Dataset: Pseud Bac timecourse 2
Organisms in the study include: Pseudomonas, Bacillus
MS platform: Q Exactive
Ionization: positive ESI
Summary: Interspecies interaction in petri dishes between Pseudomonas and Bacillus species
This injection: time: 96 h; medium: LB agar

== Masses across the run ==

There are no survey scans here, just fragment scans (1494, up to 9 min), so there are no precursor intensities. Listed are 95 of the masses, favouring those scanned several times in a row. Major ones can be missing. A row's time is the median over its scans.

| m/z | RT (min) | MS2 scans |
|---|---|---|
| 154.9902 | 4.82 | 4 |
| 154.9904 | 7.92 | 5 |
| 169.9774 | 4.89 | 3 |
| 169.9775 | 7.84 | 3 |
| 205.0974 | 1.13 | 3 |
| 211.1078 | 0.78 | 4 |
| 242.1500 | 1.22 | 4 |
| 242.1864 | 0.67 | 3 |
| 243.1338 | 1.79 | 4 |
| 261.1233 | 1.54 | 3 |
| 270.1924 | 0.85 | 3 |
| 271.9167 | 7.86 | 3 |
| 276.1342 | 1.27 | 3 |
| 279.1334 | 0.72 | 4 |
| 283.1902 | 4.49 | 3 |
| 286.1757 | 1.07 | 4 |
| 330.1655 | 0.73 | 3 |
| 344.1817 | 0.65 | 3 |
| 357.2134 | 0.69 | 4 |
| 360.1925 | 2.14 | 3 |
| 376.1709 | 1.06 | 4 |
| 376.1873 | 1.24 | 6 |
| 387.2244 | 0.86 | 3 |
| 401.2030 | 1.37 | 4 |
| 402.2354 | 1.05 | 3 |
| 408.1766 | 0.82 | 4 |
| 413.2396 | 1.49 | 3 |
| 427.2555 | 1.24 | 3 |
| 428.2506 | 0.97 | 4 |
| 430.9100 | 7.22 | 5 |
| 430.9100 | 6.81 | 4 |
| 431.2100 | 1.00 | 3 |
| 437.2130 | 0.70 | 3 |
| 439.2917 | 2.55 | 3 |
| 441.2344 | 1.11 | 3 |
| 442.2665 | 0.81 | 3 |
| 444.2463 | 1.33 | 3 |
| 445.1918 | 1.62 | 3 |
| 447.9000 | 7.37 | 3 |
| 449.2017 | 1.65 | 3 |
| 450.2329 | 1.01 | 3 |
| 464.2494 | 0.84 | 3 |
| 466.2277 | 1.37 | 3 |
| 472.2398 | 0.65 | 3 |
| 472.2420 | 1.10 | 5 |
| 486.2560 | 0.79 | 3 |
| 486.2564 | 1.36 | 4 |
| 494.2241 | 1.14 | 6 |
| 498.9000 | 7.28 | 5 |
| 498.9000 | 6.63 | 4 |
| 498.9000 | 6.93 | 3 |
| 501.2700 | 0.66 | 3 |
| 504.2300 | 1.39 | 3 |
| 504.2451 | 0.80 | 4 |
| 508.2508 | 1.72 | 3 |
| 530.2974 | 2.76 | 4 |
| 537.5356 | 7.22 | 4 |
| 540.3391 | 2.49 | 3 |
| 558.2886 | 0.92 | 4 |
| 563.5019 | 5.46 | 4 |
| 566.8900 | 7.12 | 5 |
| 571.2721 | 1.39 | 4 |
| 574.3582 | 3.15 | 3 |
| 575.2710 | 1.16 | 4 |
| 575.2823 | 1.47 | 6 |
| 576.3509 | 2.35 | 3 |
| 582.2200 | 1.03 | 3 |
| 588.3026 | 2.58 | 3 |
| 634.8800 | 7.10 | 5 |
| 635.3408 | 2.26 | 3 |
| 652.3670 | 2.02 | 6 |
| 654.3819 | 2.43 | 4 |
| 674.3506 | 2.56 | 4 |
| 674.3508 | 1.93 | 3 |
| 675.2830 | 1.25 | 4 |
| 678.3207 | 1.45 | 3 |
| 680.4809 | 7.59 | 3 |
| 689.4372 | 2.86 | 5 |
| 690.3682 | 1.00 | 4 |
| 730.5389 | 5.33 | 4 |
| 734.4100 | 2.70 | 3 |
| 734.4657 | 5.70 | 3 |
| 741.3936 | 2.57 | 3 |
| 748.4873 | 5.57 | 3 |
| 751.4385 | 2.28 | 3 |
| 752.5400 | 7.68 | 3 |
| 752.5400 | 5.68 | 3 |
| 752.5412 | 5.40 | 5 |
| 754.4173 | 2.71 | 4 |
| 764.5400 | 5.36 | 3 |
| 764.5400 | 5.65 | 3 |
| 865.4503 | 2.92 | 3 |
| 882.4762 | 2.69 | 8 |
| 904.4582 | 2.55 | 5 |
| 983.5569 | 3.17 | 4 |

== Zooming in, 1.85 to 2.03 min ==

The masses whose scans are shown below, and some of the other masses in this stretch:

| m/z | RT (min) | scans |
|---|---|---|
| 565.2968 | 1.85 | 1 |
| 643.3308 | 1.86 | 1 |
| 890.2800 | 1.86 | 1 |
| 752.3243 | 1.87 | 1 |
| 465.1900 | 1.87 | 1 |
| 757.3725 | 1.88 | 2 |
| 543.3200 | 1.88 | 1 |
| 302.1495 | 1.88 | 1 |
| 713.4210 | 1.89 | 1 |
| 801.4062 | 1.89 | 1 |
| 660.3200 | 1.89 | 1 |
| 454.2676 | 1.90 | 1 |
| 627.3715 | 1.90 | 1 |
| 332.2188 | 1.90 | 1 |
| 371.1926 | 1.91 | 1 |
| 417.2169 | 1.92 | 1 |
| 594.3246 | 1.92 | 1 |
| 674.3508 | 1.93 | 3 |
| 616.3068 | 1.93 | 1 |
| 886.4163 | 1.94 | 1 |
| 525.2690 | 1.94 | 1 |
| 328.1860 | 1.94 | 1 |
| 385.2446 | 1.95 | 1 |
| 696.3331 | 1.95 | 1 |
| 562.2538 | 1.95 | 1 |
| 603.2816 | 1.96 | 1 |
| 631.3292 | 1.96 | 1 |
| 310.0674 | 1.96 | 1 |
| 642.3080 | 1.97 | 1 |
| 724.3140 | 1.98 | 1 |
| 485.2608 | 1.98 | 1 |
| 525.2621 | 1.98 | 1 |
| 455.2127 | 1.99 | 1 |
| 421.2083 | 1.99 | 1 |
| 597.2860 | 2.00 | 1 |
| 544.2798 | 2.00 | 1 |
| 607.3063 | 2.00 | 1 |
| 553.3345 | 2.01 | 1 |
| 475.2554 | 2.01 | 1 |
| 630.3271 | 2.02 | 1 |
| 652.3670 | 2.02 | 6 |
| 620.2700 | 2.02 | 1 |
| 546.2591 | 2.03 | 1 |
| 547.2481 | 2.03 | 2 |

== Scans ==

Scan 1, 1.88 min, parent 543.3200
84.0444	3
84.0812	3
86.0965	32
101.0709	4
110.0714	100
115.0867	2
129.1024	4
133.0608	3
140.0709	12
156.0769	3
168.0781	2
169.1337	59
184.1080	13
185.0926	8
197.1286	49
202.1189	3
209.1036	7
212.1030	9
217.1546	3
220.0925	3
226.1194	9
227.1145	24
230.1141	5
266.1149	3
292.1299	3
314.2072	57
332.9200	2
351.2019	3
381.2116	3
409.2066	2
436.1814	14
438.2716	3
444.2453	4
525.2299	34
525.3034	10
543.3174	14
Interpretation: Small ions: 169.1337 C9H17N2O+, 140.0709 C7H10NO2+, 110.0714 C5H8N3+, 86.0965 C5H12N+. Often a marker: 110.0714 (histidine immonium), 86.0965 (leucine or isoleucine immonium); isomers are possible.

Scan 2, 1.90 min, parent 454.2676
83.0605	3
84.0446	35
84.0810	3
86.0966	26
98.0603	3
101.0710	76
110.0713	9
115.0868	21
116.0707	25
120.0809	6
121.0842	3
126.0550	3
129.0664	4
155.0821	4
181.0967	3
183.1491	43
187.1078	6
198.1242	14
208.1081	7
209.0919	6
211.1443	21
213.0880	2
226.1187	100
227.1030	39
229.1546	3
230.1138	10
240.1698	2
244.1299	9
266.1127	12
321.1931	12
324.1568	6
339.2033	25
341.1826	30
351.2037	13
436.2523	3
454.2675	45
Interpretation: Ion C21H36N5O6+, likely [M+H]+ of C21H35N5O6; structure open. Confidence 0.98.
Assigned peaks:
- 84.0446 = C4H6NO+
- 86.0966 = C5H12N+
- 101.0710 = C4H9N2O+
- 110.0713 = C5H8N3+
- 115.0868 = C5H11N2O+
- 116.0707 = C5H10NO2+
- 120.0809 = C8H10N+
- 183.1491 = C10H19N2O+
- 187.1078 = C8H15N2O3+
- 198.1242 = C9H16N3O2+
- 208.1081 = C10H14N3O2+
- 209.0919 = C10H13N2O3+
- 211.1443 = C11H19N2O2+
- 226.1187 = C10H16N3O3+
- 227.1030 = C10H15N2O4+
- 230.1138 = C9H16N3O4+
- 244.1299 = C10H18N3O4+
- 266.1127 = C12H16N3O4+
- 321.1931 = C16H25N4O3+
- 339.2033 = C16H27N4O4+
- 341.1826 = C15H25N4O5+
- 351.2037 = C17H27N4O4+
- 454.2675 = C21H36N5O6+ (precursor)

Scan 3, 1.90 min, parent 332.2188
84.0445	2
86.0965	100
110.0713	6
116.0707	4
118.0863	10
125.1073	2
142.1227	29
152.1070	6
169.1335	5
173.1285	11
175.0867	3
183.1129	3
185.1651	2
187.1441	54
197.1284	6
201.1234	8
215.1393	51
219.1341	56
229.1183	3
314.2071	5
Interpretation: Ion C15H30N3O5+, likely [M+H]+ of C15H29N3O5; structure open. Confidence 1.00. Class: Polypeptides.
Assigned peaks:
- 86.0965 = C5H12N+
- 110.0713 = C5H8N3+
- 116.0707 = C5H10NO2+
- 118.0863 = C5H12NO2+
- 142.1227 = C8H16NO+
- 152.1070 = C9H14NO+
- 169.1335 = C9H17N2O+
- 173.1285 = C8H17N2O2+
- 187.1441 = C9H19N2O2+
- 197.1284 = C10H17N2O2+
- 201.1234 = C9H17N2O3+
- 215.1393 = C10H19N2O3+
- 219.1341 = C9H19N2O4+
- 314.2071 = C15H28N3O4+ (loss of H2O)
Chance of each structure for C15H29N3O5 [M+H]+:
- Ile-Thr-Val, CCC(C)C(N)C(=O)NC(C(=O)NC(C(=O)O)C(C)C)C(C)O, p=0.28
- Leu-Thr-Val, CC(C)CC(N)C(=O)NC(C(=O)NC(C(=O)O)C(C)C)C(C)O, p=0.18
- other, p=0.54

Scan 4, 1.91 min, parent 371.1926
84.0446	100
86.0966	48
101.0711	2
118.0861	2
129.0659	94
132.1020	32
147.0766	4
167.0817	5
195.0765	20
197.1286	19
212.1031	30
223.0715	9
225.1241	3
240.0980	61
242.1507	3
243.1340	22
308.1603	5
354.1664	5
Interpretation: Ion C16H27N4O6+, likely [M+H]+ of C16H26N4O6; structure open. Confidence 0.82.
Assigned peaks:
- 84.0446 = C4H6NO+
- 86.0966 = C5H12N+
- 129.0659 = C5H9N2O2+
- 132.1020 = C6H14NO2+
- 147.0766 = C5H11N2O3+
- 167.0817 = C8H11N2O2+
- 195.0765 = C9H11N2O3+
- 197.1286 = C10H17N2O2+
- 212.1031 = C9H14N3O3+
- 223.0715 = C10H11N2O4+
- 240.0980 = C10H14N3O4+
- 243.1340 = C11H19N2O4+
- 308.1603 = C15H22N3O4+ (loss of CH5NO2)
- 354.1664 = C16H24N3O6+ (loss of NH3)
Chance of each structure for C16H26N4O6 [M+H]+:
- CC(C)CC(NC(=O)C(CCC(N)=O)NC(=O)C1CCC(=O)N1)C(=O)O (in silico), p=0.09
- CCC(C)C(NC(=O)C(CCC(N)=O)NC(=O)C1CCC(=O)N1)C(=O)O (in silico), p=0.03
- other, p=0.88

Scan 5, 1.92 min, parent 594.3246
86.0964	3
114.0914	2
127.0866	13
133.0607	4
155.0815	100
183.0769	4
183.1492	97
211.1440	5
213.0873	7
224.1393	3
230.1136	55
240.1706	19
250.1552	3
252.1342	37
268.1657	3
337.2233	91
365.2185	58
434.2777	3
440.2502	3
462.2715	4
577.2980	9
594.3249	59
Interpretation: [M+H]+ of C27H43N7O8; a weak lead is CCC(C)C(NC(=O)C1CCCN1C(=O)CNC(=O)C1CCCN1)C(=O)N1CCCC1C(=O)NC(CC(N)=O)C(=O)O or something close to it. Confidence 0.70.
Assigned peaks:
- 127.0866 = C6H11N2O+
- 155.0815 = C7H11N2O2+
- 183.1492 = C10H19N2O+
- 211.1440 = C11H19N2O2+
- 213.0873 = C9H13N2O4+
- 230.1136 = C9H16N3O4+
- 240.1706 = C12H22N3O2+
- 252.1342 = C12H18N3O3+
- 577.2980 = C27H41N6O8+ (loss of NH3)
- 594.3249 = C27H44N7O8+ (precursor)

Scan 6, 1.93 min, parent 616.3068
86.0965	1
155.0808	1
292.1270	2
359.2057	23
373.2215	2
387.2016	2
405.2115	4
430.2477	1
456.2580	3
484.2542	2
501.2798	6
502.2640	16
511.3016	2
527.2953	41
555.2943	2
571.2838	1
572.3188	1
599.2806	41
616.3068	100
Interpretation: Comes out with scan 5, and the two masses fit one molecule, C27H43N7O8, as [M+H]+ there and [M+Na]+ here. That would make the ion C27H43N7NaO8+.
Assigned peaks:
- 292.1270 = C12H19N3NaO4+
- 405.2115 = C18H30N4NaO5+
- 501.2798 = C23H38N6NaO5+
- 527.2953 = C25H40N6NaO5+ (loss of C2H3NO3)
- 599.2806 = C27H40N6NaO8+ (loss of NH3)
- 616.3068 = C27H43N7NaO8+ (precursor)

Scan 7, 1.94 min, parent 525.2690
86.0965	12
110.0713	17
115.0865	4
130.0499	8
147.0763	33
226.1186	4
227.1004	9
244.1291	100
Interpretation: The ion is C23H37N6O8+. Confidence 0.93. Class: Polypeptides.
Assigned peaks:
- 86.0965 = C5H12N+
- 110.0713 = C5H8N3+
- 130.0499 = C5H8NO3+
- 147.0763 = C5H11N2O3+
- 226.1186 = C10H16N3O3+
- 244.1291 = C10H18N3O4+

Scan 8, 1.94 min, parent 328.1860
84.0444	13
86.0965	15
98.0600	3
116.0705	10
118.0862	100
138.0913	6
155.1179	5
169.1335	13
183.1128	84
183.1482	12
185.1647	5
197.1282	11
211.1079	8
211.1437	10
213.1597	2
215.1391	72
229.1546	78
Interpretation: Ion C15H26N3O5+, likely [M+H]+ of C15H25N3O5; structure open. Confidence 0.91.
Assigned peaks:
- 84.0444 = C4H6NO+
- 86.0965 = C5H12N+
- 116.0705 = C5H10NO2+
- 118.0862 = C5H12NO2+
- 138.0913 = C8H12NO+
- 155.1179 = C8H15N2O+
- 169.1335 = C9H17N2O+
- 183.1128 = C9H15N2O2+
- 185.1647 = C10H21N2O+
- 197.1282 = C10H17N2O2+
- 211.1079 = C10H15N2O3+
- 211.1437 = C11H19N2O2+
- 215.1391 = C10H19N2O3+
- 229.1546 = C11H21N2O3+ (loss of C4H5NO2)
Chance of each structure:
- CC(C)C(NC(=O)C(NC(=O)C1CCC(=O)N1)C(C)C)C(=O)O as [M+H]+ (in silico), p=0.19
- Glu-Val-Val, CC(C)C(NC(=O)C(NC(=O)C(N)CCC(=O)O)C(C)C)C(=O)O as [M+H-H2O]+, p=0.03
- other, p=0.78

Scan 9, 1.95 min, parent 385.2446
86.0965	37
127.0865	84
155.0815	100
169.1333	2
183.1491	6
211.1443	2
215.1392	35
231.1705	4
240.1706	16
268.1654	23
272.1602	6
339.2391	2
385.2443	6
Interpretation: Ion C18H33N4O5+, likely [M+H]+ of C18H32N4O5; structure open. Confidence 0.99. Class: Polypeptides.
Assigned peaks:
- 86.0965 = C5H12N+
- 127.0865 = C6H11N2O+
- 155.0815 = C7H11N2O2+
- 183.1491 = C10H19N2O+
- 215.1392 = C10H19N2O3+
- 240.1706 = C12H22N3O2+
- 268.1654 = C13H22N3O3+
- 272.1602 = C12H22N3O4+
- 385.2443 = C18H33N4O5+ (precursor)

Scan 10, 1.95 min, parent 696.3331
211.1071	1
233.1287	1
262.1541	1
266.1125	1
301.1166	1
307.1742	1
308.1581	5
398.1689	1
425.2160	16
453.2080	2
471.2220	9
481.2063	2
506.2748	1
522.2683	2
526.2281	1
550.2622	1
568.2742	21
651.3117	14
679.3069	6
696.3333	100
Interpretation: Ion C32H47N7NaO9+, likely [M+Na]+ of C32H47N7O9; structure open. Confidence 1.00.
Assigned peaks:
- 308.1581 = C13H23N3NaO4+
- 651.3117 = C31H44N6NaO8+ (loss of CH3NO)
- 679.3069 = C32H44N6NaO9+ (loss of NH3)
- 696.3333 = C32H47N7NaO9+ (precursor)
Chance of each structure for C32H47N7O9 [M+Na]+:
- CC(N)C(=O)NC(C(=O)N1CCCC1C(=O)NC(Cc1ccc(O)cc1)C(=O)N1CCCC1C(=O)NC(CCC(N)=O)C(=O)O)C(C)C, p=0.43
- CC(=O)NCCCCC(N)C(=O)N1CCCC1C(=O)NC(Cc1ccc(O)cc1)C(=O)N1CCCC1C(=O)NC(CCC(N)=O)C(=O)O (in silico), p=0.05
- other, p=0.52

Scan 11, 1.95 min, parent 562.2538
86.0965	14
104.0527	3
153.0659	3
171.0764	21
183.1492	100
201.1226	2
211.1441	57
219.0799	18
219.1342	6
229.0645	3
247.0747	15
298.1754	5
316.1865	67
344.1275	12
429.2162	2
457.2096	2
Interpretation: Ion C23H40N5O9S+, likely [M+H]+ of C23H39N5O9S; structure open. Confidence 1.00. Class: Polypeptides.
Assigned peaks:
- 86.0965 = C5H12N+
- 171.0764 = C7H11N2O3+
- 183.1492 = C10H19N2O+
- 211.1441 = C11H19N2O2+
- 219.1342 = C9H19N2O4+
- 316.1865 = C14H26N3O5+
- 344.1275 = C14H22N3O5S+
Chance of each structure for C23H39N5O9S [M+H]+:
- CCC(C)C(NC(=O)C1CCCN1C(=O)C(CCSC)NC(=O)C(N)CC(=O)O)C(=O)NC(CO)C(=O)O (in silico), p=0.11
- CSCCC(NC(=O)C(N)CC(=O)O)C(=O)N1CCCC1C(=O)NC(CC(C)C)C(=O)NC(CO)C(=O)O (in silico), p=0.06
- other, p=0.83

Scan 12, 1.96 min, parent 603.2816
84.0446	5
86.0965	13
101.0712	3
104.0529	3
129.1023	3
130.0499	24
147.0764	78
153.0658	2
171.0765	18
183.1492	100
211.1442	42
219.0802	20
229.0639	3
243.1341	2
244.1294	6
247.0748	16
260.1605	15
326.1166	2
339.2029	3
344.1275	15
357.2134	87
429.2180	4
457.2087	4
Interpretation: Ion C25H43N6O9S+, likely [M+H]+ of C25H42N6O9S; structure open. Confidence 1.00. Class: Polypeptides.
Assigned peaks:
- 84.0446 = C4H6NO+
- 86.0965 = C5H12N+
- 130.0499 = C5H8NO3+
- 147.0764 = C5H11N2O3+
- 171.0765 = C7H11N2O3+
- 183.1492 = C10H19N2O+
- 211.1442 = C11H19N2O2+
- 244.1294 = C10H18N3O4+
- 260.1605 = C11H22N3O4+
- 344.1275 = C14H22N3O5S+
- 429.2180 = C19H33N4O5S+
Chance of each structure for C25H42N6O9S [M+H]+:
- CSCCC(NC(=O)C(N)CC(=O)O)C(=O)N1CCCC1C(=O)NC(CC(C)C)C(=O)NC(CCC(N)=O)C(=O)O (in silico), p=0.07
- CCC(C)C(NC(=O)C1CCCN1C(=O)C(CCSC)NC(=O)C(N)CC(=O)O)C(=O)NC(CCC(N)=O)C(=O)O (in silico), p=0.04
- other, p=0.89

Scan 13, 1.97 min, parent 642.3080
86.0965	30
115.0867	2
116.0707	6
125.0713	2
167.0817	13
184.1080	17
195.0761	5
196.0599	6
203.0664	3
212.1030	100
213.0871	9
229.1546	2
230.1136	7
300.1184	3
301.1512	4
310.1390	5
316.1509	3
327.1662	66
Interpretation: The ion is C27H44N7O11+. Confidence 0.99. Class: Polypeptides.
Assigned peaks:
- 86.0965 = C5H12N+
- 116.0707 = C5H10NO2+
- 167.0817 = C8H11N2O2+
- 184.1080 = C8H14N3O2+
- 195.0761 = C9H11N2O3+
- 196.0599 = C9H10NO4+
- 212.1030 = C9H14N3O3+
- 213.0871 = C9H13N2O4+
- 230.1136 = C9H16N3O4+
- 310.1390 = C14H20N3O5+

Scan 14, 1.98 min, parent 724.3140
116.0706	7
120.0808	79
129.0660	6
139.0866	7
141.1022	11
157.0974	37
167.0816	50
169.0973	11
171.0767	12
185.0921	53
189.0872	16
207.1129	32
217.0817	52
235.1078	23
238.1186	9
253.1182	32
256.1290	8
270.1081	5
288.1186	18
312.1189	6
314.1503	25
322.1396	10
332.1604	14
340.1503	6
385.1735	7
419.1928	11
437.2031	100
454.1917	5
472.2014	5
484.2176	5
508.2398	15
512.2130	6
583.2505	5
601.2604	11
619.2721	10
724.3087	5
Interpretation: Ion C31H46N7O13+, likely [M+H]+ of C31H45N7O13; structure open. Confidence 0.92.
Assigned peaks:
- 116.0706 = C5H10NO2+
- 120.0808 = C8H10N+
- 129.0660 = C5H9N2O2+
- 139.0866 = C7H11N2O+
- 141.1022 = C7H13N2O+
- 157.0974 = C7H13N2O2+
- 167.0816 = C8H11N2O2+
- 169.0973 = C8H13N2O2+
- 171.0767 = C7H11N2O3+
- 185.0921 = C8H13N2O3+
- 189.0872 = C7H13N2O4+
- 207.1129 = C11H15N2O2+
- 217.0817 = C8H13N2O5+
- 235.1078 = C12H15N2O3+
- 238.1186 = C11H16N3O3+
- 253.1182 = C12H17N2O4+
- 256.1290 = C11H18N3O4+
- 270.1081 = C11H16N3O5+
- 288.1186 = C11H18N3O6+
- 312.1189 = C13H18N3O6+
- 314.1503 = C17H20N3O3+
- 322.1396 = C15H20N3O5+
- 332.1604 = C17H22N3O4+
- 340.1503 = C15H22N3O6+
- 619.2721 = C28H39N6O10+
- 724.3087 = C31H46N7O13+ (precursor)

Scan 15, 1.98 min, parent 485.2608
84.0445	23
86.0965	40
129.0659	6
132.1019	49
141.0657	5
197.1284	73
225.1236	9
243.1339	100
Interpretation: Ion formula probably C22H37N4O8+. Confidence 0.90. Class: Carboxylic acids and derivatives.
Assigned peaks:
- 84.0445 = C4H6NO+
- 86.0965 = C5H12N+
- 129.0659 = C5H9N2O2+
- 132.1019 = C6H14NO2+
- 141.0657 = C6H9N2O2+
- 197.1284 = C10H17N2O2+
- 225.1236 = C11H17N2O3+
- 243.1339 = C11H19N2O4+

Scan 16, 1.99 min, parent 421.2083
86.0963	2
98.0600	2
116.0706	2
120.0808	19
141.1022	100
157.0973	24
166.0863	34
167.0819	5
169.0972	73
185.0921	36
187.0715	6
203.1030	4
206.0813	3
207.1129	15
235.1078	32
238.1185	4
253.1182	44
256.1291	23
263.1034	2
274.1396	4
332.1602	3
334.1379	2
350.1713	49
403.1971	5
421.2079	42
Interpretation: Ion C20H29N4O6+, likely [M+H]+ of C20H28N4O6; structure open. Confidence 1.00.
Assigned peaks:
- 120.0808 = C8H10N+
- 141.1022 = C7H13N2O+
- 157.0973 = C7H13N2O2+
- 166.0863 = C9H12NO2+
- 167.0819 = C8H11N2O2+
- 169.0972 = C8H13N2O2+
- 185.0921 = C8H13N2O3+
- 187.0715 = C7H11N2O4+
- 207.1129 = C11H15N2O2+
- 235.1078 = C12H15N2O3+
- 238.1185 = C11H16N3O3+
- 253.1182 = C12H17N2O4+
- 256.1291 = C11H18N3O4+
- 350.1713 = C17H24N3O5+ (loss of C3H5NO)
- 403.1971 = C20H27N4O5+ (loss of H2O)
- 421.2079 = C20H29N4O6+ (precursor)
Chance of each structure for C20H28N4O6 [M+H]+:
- CC(N)C(=O)N1CCCC1C(=O)NC(CO)C(=O)NC(Cc1ccccc1)C(=O)O (in silico), p=0.22
- other, p=0.78

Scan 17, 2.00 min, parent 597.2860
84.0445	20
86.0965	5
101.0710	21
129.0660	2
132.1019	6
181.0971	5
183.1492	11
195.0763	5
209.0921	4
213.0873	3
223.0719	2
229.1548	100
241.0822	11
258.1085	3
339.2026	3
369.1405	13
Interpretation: Ion C26H41N6O10+, likely [M+H]+ of C26H40N6O10; structure open. Confidence 0.96.
Assigned peaks:
- 84.0445 = C4H6NO+
- 86.0965 = C5H12N+
- 101.0710 = C4H9N2O+
- 132.1019 = C6H14NO2+
- 181.0971 = C9H13N2O2+
- 183.1492 = C10H19N2O+
- 195.0763 = C9H11N2O3+
- 229.1548 = C11H21N2O3+
- 241.0822 = C10H13N2O5+
- 369.1405 = C15H21N4O7+
Chance of each structure for C26H40N6O10 [M+H]+:
- CCC(C)C(NC(=O)C1CCCN1C(=O)C(CCC(N)=O)NC(=O)C(CCC(=O)O)NC(=O)C1CCC(=O)N1)C(=O)O (in silico), p=0.11
- CC(C)CC(NC(=O)C1CCCN1C(=O)C(CCC(N)=O)NC(=O)C(CCC(=O)O)NC(=O)C1CCC(=O)N1)C(=O)O (in silico), p=0.03
- other, p=0.86

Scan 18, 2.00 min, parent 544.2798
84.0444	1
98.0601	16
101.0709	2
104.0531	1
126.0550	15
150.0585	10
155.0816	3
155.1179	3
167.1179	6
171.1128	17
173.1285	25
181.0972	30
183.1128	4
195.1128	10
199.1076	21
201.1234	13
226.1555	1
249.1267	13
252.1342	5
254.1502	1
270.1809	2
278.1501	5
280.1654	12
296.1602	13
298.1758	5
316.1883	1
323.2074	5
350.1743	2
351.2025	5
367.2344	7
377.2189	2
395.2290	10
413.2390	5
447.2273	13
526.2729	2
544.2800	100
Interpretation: Ion C24H42N5O7S+, likely [M+H]+ of C24H41N5O7S; structure open. Confidence 0.99. Class: Polypeptides.
Assigned peaks:
- 84.0444 = C4H6NO+
- 98.0601 = C5H8NO+
- 101.0709 = C4H9N2O+
- 104.0531 = C4H10NS+
- 126.0550 = C6H8NO2+
- 150.0585 = C5H12NO2S+
- 155.0816 = C7H11N2O2+
- 155.1179 = C8H15N2O+
- 167.1179 = C9H15N2O+
- 171.1128 = C8H15N2O2+
- 173.1285 = C8H17N2O2+
- 181.0972 = C9H13N2O2+
- 183.1128 = C9H15N2O2+
- 195.1128 = C10H15N2O2+
- 199.1076 = C9H15N2O3+
- 201.1234 = C9H17N2O3+
- 226.1555 = C11H20N3O2+
- 252.1342 = C12H18N3O3+
- 254.1502 = C12H20N3O3+
- 270.1809 = C13H24N3O3+
- 278.1501 = C14H20N3O3+
- 280.1654 = C14H22N3O3+
- 296.1602 = C14H22N3O4+
- 298.1758 = C14H24N3O4+
- 351.2025 = C17H27N4O4+
- 367.2344 = C18H31N4O4+
- 377.2189 = C19H29N4O4+
- 395.2290 = C19H31N4O5+
- 447.2273 = C19H35N4O6S+ (loss of C5H7NO)
- 544.2800 = C24H42N5O7S+ (precursor)
Chance of each structure for C24H41N5O7S [M+H]+:
- CSCCC(NC(=O)C(NC(=O)C(NC(=O)C1CCCN1C(=O)C1CCCN1)C(C)O)C(C)C)C(=O)O (in silico), p=0.22
- other, p=0.78

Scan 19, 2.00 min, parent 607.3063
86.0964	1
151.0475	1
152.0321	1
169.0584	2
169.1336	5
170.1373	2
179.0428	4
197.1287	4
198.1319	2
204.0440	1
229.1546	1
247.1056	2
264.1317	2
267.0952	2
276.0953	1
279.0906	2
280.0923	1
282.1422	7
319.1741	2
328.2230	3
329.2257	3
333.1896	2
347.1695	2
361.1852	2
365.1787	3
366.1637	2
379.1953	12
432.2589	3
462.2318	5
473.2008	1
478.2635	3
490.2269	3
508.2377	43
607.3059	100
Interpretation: Ion C26H44N6NaO9+, likely [M+Na]+ of C26H44N6O9; structure open. Confidence 0.99.
Assigned peaks:
- 169.0584 = C5H10N2NaO3+
- 169.1336 = C9H17N2O+
- 179.0428 = C6H8N2NaO3+
- 197.1287 = C10H17N2O2+
- 198.1319 = C6H17N5NaO+
- 247.1056 = C11H16N2NaO3+
- 264.1317 = C11H19N3NaO3+
- 267.0952 = C10H16N2NaO5+
- 328.2230 = C16H30N3O4+
- 462.2318 = C20H33N5NaO6+
- 478.2635 = C21H37N5NaO6+
- 490.2269 = C21H33N5NaO7+
- 508.2377 = C21H35N5NaO8+ (loss of C5H9NO)
- 607.3059 = C26H44N6NaO9+ (precursor)

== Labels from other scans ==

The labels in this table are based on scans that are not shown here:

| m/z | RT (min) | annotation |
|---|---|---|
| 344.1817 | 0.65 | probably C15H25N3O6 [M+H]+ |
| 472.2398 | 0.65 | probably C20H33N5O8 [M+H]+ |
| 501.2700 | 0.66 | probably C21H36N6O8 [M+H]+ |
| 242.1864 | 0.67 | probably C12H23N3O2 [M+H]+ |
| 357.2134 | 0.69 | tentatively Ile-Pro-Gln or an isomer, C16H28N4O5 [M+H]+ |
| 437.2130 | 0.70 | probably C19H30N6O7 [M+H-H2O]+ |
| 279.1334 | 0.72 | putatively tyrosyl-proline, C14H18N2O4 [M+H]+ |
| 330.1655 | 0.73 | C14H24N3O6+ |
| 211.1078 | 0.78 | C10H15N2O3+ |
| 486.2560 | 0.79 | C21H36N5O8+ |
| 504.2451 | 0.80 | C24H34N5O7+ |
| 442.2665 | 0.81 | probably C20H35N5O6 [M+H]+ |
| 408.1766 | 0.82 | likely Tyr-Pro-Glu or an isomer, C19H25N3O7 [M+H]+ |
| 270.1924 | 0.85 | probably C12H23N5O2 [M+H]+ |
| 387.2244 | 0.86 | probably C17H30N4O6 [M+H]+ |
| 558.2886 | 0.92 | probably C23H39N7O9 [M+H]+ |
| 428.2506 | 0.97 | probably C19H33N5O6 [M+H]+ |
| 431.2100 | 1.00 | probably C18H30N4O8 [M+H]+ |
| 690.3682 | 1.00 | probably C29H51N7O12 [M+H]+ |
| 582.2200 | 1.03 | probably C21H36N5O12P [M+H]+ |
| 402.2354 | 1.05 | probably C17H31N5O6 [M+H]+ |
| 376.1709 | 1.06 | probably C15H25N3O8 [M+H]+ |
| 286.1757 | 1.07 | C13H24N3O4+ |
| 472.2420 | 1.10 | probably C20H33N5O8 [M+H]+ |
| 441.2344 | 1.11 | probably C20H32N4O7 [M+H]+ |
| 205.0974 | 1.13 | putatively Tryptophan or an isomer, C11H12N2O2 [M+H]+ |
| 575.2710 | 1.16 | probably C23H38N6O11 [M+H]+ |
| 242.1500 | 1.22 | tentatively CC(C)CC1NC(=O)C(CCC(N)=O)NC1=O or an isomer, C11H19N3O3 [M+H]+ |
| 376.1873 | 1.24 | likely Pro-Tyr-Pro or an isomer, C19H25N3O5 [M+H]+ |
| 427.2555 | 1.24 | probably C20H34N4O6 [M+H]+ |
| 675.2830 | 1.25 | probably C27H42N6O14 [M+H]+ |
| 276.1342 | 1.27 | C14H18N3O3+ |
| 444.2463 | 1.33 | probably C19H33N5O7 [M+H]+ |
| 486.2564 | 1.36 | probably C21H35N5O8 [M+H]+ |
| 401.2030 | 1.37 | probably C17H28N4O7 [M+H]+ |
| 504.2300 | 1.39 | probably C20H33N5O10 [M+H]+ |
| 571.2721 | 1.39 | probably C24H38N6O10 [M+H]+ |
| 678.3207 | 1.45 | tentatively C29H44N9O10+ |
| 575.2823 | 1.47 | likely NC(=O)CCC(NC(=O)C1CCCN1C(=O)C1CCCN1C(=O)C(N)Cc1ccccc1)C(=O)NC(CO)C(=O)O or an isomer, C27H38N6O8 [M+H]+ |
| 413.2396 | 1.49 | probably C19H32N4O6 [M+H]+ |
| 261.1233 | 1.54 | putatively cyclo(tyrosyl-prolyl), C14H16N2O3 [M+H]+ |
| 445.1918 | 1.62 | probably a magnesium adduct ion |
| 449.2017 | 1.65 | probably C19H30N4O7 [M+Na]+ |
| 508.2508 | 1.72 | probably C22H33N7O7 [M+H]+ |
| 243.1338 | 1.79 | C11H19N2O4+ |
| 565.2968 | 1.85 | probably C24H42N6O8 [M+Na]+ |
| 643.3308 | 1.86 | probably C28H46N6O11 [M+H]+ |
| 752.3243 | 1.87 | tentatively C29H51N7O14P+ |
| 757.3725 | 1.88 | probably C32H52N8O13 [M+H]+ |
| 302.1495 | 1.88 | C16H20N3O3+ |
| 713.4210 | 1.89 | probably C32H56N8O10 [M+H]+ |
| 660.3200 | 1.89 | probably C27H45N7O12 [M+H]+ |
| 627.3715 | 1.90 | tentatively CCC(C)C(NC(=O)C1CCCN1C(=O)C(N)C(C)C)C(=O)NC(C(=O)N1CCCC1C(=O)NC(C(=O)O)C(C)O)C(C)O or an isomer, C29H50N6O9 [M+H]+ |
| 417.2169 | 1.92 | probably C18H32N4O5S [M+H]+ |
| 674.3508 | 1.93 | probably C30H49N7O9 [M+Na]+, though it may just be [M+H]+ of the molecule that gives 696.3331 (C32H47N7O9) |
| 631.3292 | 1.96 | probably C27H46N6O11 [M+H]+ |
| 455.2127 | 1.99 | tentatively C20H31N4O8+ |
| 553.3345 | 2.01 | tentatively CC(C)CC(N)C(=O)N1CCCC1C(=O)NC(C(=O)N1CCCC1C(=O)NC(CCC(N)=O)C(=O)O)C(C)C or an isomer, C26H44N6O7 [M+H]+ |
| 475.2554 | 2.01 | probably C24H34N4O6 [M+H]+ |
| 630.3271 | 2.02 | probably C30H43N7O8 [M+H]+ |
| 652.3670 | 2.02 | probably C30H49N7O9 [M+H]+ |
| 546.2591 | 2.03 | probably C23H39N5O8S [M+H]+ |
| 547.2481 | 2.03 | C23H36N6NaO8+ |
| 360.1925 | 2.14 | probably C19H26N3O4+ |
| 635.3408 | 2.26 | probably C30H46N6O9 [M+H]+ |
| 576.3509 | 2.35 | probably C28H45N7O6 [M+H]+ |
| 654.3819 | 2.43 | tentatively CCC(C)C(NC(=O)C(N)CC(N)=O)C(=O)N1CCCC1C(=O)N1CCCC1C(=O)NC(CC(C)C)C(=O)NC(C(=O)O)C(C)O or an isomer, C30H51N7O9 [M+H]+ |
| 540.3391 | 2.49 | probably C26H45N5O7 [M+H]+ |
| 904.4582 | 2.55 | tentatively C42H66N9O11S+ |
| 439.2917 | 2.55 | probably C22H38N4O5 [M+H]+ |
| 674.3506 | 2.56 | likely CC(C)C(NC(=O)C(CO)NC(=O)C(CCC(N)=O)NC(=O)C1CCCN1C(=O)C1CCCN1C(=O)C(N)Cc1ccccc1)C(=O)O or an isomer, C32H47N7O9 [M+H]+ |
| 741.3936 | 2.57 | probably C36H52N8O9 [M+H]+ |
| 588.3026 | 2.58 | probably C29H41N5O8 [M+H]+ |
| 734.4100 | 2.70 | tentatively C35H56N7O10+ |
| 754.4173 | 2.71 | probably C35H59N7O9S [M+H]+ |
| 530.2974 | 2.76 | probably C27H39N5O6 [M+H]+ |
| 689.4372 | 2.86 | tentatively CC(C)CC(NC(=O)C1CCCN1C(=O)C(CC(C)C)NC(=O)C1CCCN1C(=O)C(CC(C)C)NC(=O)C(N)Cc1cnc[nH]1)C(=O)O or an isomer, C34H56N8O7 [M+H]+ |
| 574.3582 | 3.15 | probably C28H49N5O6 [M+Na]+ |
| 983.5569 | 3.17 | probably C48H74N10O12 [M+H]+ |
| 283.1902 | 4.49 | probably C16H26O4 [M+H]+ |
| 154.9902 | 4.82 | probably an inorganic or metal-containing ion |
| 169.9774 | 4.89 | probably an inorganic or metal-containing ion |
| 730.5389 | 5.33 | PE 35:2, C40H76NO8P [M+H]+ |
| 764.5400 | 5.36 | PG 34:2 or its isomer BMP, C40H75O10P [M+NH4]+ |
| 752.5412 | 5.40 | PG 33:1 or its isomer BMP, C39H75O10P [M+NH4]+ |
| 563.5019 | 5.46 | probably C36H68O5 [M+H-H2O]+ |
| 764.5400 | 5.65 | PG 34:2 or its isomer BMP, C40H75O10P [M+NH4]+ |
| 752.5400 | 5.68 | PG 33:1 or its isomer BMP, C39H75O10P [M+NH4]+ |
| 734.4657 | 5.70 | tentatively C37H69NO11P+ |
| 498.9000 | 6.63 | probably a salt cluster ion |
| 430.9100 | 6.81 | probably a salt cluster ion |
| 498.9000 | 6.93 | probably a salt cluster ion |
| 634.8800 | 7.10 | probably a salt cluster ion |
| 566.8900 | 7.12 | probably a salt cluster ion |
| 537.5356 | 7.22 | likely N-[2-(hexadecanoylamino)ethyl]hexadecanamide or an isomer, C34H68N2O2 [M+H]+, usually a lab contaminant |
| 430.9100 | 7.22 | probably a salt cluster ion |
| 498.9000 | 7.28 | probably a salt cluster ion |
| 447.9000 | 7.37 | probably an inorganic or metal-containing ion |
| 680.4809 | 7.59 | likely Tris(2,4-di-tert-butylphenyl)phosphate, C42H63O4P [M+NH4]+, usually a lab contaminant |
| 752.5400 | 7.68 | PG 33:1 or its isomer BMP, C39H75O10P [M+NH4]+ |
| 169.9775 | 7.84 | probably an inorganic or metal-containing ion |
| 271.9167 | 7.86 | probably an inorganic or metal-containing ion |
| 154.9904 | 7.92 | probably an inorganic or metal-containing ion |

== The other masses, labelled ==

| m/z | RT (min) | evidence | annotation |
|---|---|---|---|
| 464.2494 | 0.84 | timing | probably [M+Na]+ of the molecule that gives 442.2665 (C20H35N5O6) |
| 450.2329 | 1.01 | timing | probably [M+Na]+ of the molecule that gives 428.2506 (C19H33N5O6) |
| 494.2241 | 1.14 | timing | probably [M+Na]+ of the molecule that gives 472.2420 (C20H33N5O8) |
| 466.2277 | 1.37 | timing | probably [M+Na]+ of the molecule that gives 444.2463 (C19H33N5O7) |
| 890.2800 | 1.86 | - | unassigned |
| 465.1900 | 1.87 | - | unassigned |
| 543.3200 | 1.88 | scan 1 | unassigned |
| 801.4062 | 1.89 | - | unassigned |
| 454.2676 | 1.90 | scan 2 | probably C21H35N5O6 [M+H]+ |
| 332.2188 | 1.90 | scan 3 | probably C15H29N3O5 [M+H]+ |
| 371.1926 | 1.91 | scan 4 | probably C16H26N4O6 [M+H]+ |
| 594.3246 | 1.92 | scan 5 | tentatively CCC(C)C(NC(=O)C1CCCN1C(=O)CNC(=O)C1CCCN1)C(=O)N1CCCC1C(=O)NC(CC(N)=O)C(=O)O or an isomer, C27H43N7O8 [M+H]+ |
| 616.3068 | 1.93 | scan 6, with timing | probably [M+Na]+ of the molecule that gives 594.3246 (C27H43N7O8) |
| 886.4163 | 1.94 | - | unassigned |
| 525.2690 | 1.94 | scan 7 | C23H37N6O8+ |
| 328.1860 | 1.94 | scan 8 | probably C15H25N3O5 [M+H]+ |
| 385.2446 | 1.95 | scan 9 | probably C18H32N4O5 [M+H]+ |
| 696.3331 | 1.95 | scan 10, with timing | probably C32H47N7O9 [M+Na]+, though it may just be [M+2Na-H]+ of the molecule that gives 652.3670 (C30H49N7O9) |
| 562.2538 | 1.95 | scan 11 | probably C23H39N5O9S [M+H]+ |
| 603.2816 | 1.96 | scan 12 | probably C25H42N6O9S [M+H]+ |
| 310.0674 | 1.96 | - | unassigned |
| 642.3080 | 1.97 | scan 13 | C27H44N7O11+ |
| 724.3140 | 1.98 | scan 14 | probably C31H45N7O13 [M+H]+ |
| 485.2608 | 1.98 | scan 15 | tentatively C22H37N4O8+ |
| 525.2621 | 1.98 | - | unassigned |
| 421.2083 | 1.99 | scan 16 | probably C20H28N4O6 [M+H]+ |
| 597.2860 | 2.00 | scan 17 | probably C26H40N6O10 [M+H]+ |
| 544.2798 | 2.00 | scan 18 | probably C24H41N5O7S [M+H]+ |
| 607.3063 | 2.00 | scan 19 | probably C26H44N6O9 [M+Na]+ |
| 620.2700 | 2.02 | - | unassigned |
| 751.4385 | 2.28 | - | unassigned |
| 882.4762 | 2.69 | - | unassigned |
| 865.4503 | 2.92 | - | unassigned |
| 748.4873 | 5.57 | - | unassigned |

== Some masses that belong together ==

- At 0.81 min, 2 masses probably come from one molecule, C20H35N5O6: 442.2665 [M+H]+ and 464.2494 [M+Na]+.
- At 0.97 min, 2 masses probably come from one molecule, C19H33N5O6: 428.2506 [M+H]+ and 450.2329 [M+Na]+.
- At 1.10 min, 2 masses probably come from one molecule, C20H33N5O8: 472.2420 [M+H]+ and 494.2241 [M+Na]+.
- At 1.33 min, 2 masses probably come from one molecule, C19H33N5O7: 444.2463 [M+H]+ and 466.2277 [M+Na]+.
- At 1.92 min, 2 masses probably come from one molecule, tentatively CCC(C)C(NC(=O)C1CCCN1C(=O)CNC(=O)C1CCCN1)C(=O)N1CCCC1C(=O)NC(CC(N)=O)C(=O)O or an isomer (C27H43N7O8): 594.3246 [M+H]+ and 616.3068 [M+Na]+.